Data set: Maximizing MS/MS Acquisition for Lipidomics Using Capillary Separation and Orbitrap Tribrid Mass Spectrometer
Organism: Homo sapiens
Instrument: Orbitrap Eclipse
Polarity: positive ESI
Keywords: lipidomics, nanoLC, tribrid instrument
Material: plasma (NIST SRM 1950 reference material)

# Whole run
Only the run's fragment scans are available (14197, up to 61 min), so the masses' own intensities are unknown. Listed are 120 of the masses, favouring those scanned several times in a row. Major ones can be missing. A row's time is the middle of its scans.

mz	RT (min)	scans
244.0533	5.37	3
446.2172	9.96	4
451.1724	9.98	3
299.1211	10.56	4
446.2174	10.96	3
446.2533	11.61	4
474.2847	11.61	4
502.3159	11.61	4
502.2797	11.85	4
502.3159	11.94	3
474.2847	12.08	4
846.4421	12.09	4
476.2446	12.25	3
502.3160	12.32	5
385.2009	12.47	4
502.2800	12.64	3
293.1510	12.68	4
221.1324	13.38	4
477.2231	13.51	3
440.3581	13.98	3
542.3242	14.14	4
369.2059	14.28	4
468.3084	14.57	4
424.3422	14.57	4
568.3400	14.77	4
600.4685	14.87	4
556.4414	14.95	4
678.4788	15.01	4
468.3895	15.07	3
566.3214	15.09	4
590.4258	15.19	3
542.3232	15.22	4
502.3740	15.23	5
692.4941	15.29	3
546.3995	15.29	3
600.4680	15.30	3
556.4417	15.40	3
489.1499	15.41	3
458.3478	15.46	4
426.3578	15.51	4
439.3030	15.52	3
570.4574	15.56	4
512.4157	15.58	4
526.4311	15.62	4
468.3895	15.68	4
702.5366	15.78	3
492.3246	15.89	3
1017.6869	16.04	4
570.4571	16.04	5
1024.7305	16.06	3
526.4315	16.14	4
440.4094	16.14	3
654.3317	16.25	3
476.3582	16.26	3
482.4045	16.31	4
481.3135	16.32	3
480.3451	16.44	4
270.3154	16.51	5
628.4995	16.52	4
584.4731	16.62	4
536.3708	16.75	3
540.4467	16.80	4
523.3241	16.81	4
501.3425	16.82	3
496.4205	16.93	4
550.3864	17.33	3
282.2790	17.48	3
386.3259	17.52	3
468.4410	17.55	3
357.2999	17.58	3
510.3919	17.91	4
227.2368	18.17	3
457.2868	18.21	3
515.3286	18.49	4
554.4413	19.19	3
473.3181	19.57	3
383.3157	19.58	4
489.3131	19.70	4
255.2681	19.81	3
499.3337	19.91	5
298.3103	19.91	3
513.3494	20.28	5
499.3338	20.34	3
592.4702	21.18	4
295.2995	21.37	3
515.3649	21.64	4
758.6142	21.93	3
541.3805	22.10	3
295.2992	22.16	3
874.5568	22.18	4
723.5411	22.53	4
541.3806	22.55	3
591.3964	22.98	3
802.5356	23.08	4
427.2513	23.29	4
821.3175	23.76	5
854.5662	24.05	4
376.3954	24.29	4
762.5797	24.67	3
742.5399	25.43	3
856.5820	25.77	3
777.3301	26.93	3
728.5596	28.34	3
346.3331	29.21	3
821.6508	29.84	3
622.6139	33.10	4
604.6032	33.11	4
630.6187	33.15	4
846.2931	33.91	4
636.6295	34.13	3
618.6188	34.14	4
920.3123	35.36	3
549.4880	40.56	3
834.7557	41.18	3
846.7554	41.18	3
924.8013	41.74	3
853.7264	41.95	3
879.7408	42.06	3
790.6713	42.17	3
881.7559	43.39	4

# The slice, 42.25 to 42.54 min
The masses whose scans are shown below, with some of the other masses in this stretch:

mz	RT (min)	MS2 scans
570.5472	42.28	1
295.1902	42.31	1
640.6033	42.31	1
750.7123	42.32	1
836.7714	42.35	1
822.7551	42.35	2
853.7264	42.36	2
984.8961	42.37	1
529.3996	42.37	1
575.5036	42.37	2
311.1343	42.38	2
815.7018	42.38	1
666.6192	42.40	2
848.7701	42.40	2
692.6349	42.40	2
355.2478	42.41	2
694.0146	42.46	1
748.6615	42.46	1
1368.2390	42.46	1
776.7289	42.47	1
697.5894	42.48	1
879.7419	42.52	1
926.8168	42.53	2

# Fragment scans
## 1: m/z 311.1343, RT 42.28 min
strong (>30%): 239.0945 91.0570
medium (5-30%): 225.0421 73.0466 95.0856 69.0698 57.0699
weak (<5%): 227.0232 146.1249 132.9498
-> Reads as siloxane background ion. A better scan would help confirm this. Confidence 0.93.

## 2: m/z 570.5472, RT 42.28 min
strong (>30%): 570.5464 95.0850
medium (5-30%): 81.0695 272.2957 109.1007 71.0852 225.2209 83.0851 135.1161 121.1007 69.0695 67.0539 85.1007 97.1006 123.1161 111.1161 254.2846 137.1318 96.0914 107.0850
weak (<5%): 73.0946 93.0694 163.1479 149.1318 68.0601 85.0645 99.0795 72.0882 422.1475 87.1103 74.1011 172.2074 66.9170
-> Low-mass fragments fit 163.1479 C12H19+, 149.1318 C11H17+, 137.1318 C10H17+, 135.1161 C10H15+, 123.1161 C9H15+, 121.1007 C9H13+, 111.1161 C8H15+, 109.1007 C8H13+, 107.0850 C8H11+, 97.1006 C7H13+, 95.0850 C7H11+, 93.0694 C7H9+, 85.1007 C6H13+, 85.0645 C5H9O+, 83.0851 C6H11+, 81.0695 C6H9+, 71.0852 C5H11+, 69.0695 C5H9+, 67.0539 C5H7+.

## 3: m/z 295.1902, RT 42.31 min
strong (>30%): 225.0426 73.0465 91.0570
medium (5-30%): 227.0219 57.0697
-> Reads as siloxane background ion. Confidence 0.95.

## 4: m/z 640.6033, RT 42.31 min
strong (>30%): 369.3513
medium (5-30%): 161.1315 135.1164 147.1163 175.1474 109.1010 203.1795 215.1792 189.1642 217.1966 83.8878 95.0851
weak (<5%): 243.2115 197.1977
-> Level 3: CE 16:1 | C43H74O2 | [M+NH4]+.
Annotated peaks: 369.3513 = C27H45+; 215.1792 = C16H23+; 203.1795 = C15H23+; 189.1642 = C14H21+; 175.1474 = C13H19+; 161.1315 = C12H17+; 147.1163 = C11H15+; 135.1164 = C10H15+; 109.1010 = C8H13+; 95.0851 = C7H11+

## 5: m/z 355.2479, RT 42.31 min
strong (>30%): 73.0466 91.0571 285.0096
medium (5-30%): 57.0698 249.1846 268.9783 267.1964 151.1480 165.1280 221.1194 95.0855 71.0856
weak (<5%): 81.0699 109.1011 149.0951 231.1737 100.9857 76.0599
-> Reads as siloxane background ion. Confidence 0.95.

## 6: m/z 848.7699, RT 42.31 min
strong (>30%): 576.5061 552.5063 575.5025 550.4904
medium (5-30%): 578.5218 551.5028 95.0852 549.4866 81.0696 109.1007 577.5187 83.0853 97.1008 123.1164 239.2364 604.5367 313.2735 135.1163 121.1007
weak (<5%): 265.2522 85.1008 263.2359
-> [M+NH4]+ of TG 50:2, C53H98O6 (rule-based lipid annotation).
Annotated peaks: 577.5187 = C37H69O4+; 575.5025 = C37H67O4+; 551.5028 = C35H67O4+; 549.4866 = C35H65O4+; 313.2735 = C19H37O3+; 265.2522 = C18H33O+; 263.2359 = C18H31O+; 239.2364 = C16H31O+; 135.1163 = C10H15+; 123.1164 = C9H15+; 121.1007 = C9H13+; 109.1007 = C8H13+; 97.1008 = C7H13+; 95.0852 = C7H11+; 85.1008 = C6H13+; 83.0853 = C6H11+; 81.0696 = C6H9+

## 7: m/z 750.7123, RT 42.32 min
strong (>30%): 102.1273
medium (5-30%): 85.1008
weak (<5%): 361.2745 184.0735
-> Formula only (level 4): ion C51H92NO2+; adduct uncertain.
Annotated peaks: 85.1008 = C6H13+

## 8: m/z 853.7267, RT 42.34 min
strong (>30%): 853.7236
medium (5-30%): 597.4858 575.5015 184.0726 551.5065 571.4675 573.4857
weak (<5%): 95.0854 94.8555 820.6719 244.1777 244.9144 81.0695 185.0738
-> Elutes with scan 6, and together they fit one molecule, C53H98O6, as [M+NH4]+ there and [M+Na]+ here. From this scan alone: Low-mass fragments fit 95.0854 C7H11+, 81.0695 C6H9+.

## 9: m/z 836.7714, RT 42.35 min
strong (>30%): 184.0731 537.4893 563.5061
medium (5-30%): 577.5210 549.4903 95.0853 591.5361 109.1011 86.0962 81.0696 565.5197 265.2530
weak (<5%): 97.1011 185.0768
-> Low-mass fragments fit 109.1011 C8H13+, 95.0853 C7H11+, 86.0962 C5H12N+, 81.0696 C6H9+.

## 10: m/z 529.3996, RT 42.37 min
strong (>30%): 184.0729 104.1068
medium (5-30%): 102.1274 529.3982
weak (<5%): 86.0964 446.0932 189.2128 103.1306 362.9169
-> Ranked ion formulas (unconfirmed): C32H53N2O4+ 0.60. If C32H53N2O4+: assigned product ions: 104.1068 C5H14NO+, 102.1274 C6H16N+, 86.0964 C5H12N+.

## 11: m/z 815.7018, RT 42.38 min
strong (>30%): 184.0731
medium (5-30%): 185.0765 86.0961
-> [M+H]+ of SM 42:1;O2, C47H95N2O6P (rule-based lipid annotation). Only the total of carbons and double bonds is known.
Annotated peaks: 184.0731 = C5H15NO4P+; 86.0961 = C5H12N+

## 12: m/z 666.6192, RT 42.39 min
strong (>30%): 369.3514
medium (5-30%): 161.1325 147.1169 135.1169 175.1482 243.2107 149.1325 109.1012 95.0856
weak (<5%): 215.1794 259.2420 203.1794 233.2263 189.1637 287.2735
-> [M+NH4]+ of CE 18:2, C45H76O2 (rule-based lipid annotation). The chain is known only by its carbons and double bonds.
Annotated peaks: 369.3514 = C27H45+; 287.2735 = C21H35+; 259.2420 = C19H31+; 243.2107 = C18H27+; 233.2263 = C17H29+; 215.1794 = C16H23+; 203.1794 = C15H23+; 189.1637 = C14H21+; 175.1482 = C13H19+; 161.1325 = C12H17+; 149.1325 = C11H17+; 147.1169 = C11H15+; 135.1169 = C10H15+; 109.1012 = C8H13+; 95.0856 = C7H11+

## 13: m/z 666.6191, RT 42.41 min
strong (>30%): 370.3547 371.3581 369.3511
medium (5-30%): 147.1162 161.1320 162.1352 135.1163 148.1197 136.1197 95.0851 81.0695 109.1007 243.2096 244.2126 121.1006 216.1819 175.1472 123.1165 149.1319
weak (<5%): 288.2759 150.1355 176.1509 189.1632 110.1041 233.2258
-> The ion is C45H80NO2+.

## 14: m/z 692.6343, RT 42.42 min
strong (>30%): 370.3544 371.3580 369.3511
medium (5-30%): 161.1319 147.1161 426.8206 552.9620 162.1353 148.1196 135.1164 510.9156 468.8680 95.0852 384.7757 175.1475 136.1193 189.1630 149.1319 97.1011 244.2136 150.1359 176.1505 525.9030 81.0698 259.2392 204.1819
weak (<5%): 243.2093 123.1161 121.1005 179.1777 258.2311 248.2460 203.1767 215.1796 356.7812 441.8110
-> The ion is C47H82NO2+. Some main peaks are unassigned, so the spectrum may be mixed.

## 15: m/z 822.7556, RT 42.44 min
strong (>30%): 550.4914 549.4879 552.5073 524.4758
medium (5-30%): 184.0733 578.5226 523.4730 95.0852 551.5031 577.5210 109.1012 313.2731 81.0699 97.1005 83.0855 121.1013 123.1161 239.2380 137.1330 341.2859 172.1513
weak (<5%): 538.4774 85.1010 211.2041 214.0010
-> Level 3: TG 48:1 | C51H96O6 | [M+NH4]+.
Annotated peaks: 551.5031 = C35H67O4+; 549.4879 = C35H65O4+; 313.2731 = C19H37O3+; 211.2041 = C14H27O+; 137.1330 = C10H17+; 123.1161 = C9H15+; 121.1013 = C9H13+; 109.1012 = C8H13+; 97.1005 = C7H13+; 95.0852 = C7H11+; 85.1010 = C6H13+; 83.0855 = C6H11+; 81.0699 = C6H9+

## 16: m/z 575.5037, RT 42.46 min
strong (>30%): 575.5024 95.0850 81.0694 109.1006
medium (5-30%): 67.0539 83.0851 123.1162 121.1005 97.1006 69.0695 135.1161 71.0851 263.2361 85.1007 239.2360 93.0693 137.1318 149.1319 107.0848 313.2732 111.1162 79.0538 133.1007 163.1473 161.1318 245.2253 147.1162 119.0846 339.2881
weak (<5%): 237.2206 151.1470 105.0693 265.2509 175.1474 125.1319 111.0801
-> The ion is C37H67O4+. Confidence 1.00. Class: Glycerolipids.
Annotated peaks: 575.5024 = C37H67O4+ (precursor); 339.2881 = C21H39O3+; 313.2732 = C19H37O3+; 265.2509 = C18H33O+; 263.2361 = C18H31O+; 245.2253 = C18H29+; 239.2360 = C16H31O+; 237.2206 = C16H29O+; 175.1474 = C13H19+; 163.1473 = C12H19+; 161.1318 = C12H17+; 151.1470 = C11H19+; 149.1319 = C11H17+; 147.1162 = C11H15+; 137.1318 = C10H17+; 135.1161 = C10H15+; 133.1007 = C10H13+; 125.1319 = C9H17+; 123.1162 = C9H15+; 121.1005 = C9H13+; 119.0846 = C9H11+; 111.1162 = C8H15+; 111.0801 = C7H11O+; 109.1006 = C8H13+; 107.0848 = C8H11+; 105.0693 = C8H9+; 97.1006 = C7H13+; 95.0850 = C7H11+; 93.0693 = C7H9+; 85.1007 = C6H13+; 83.0851 = C6H11+; 81.0694 = C6H9+; 79.0538 = C6H7+; 71.0851 = C5H11+; 69.0695 = C5H9+; 67.0539 = C5H7+

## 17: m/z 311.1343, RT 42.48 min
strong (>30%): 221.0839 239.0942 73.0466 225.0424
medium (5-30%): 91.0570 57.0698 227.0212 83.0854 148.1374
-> Reads as siloxane background ion. Confidence 0.95.

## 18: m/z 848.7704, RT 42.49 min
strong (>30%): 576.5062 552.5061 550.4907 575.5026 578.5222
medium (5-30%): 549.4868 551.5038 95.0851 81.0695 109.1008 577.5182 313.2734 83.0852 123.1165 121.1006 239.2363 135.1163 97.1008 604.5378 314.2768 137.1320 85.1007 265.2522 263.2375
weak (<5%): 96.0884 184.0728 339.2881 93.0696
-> Lipid: TG 50:2 (C53H98O6, [M+NH4]+). Sum composition; the individual chains are not resolved.
Annotated peaks: 577.5182 = C37H69O4+; 575.5026 = C37H67O4+; 551.5038 = C35H67O4+; 549.4868 = C35H65O4+; 339.2881 = C21H39O3+; 313.2734 = C19H37O3+; 265.2522 = C18H33O+; 239.2363 = C16H31O+; 137.1320 = C10H17+; 135.1163 = C10H15+; 123.1165 = C9H15+; 121.1006 = C9H13+; 109.1008 = C8H13+; 97.1008 = C7H13+; 95.0851 = C7H11+; 93.0696 = C7H9+; 85.1007 = C6H13+; 83.0852 = C6H11+; 81.0695 = C6H9+

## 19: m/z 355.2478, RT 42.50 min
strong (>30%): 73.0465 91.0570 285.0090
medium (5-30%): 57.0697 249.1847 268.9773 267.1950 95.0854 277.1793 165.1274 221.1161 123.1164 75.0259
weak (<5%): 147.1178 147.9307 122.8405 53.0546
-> Reads as siloxane background ion. Confidence 0.95.

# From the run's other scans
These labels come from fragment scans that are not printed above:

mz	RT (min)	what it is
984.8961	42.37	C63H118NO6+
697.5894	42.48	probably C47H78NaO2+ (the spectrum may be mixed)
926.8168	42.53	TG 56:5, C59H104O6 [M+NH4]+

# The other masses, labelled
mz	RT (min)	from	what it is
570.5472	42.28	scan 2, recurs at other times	no label (perhaps background, or a peak's tail)
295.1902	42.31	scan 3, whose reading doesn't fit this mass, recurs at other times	no label (perhaps background, or a peak's tail)
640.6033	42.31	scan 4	CE 16:1, C43H74O2 [M+NH4]+
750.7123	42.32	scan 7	C51H92NO2+
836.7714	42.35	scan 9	no label
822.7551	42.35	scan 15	TG 48:1, C51H96O6 [M+NH4]+
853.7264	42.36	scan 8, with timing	probably [M+Na]+ of the molecule that gives 848.7701 (TG 50:2)
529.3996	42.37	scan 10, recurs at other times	no label (perhaps background, or a peak's tail)
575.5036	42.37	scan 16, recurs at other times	C37H67O4+ (perhaps background, or a peak's tail)
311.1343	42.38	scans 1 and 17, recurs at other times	probably a siloxane background ion (perhaps background, or a peak's tail)
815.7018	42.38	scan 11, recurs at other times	SM 42:1;O2, C47H95N2O6P [M+H]+ (perhaps background, or a peak's tail)
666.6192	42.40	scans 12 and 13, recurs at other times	CE 18:2, C45H76O2 [M+NH4]+ (perhaps background, or a peak's tail)
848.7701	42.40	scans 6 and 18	TG 50:2, C53H98O6 [M+NH4]+
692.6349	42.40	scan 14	probably C47H82NO2+ (the spectrum may be mixed)
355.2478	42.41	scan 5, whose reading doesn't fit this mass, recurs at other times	no label (perhaps background, or a peak's tail)
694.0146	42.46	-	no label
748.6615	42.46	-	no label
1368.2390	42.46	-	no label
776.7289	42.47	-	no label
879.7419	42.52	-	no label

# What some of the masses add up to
- At 42.40 min, 2 masses probably come from one molecule, TG 50:2 (C53H98O6): 848.7701 [M+NH4]+ and 853.7264 [M+Na]+.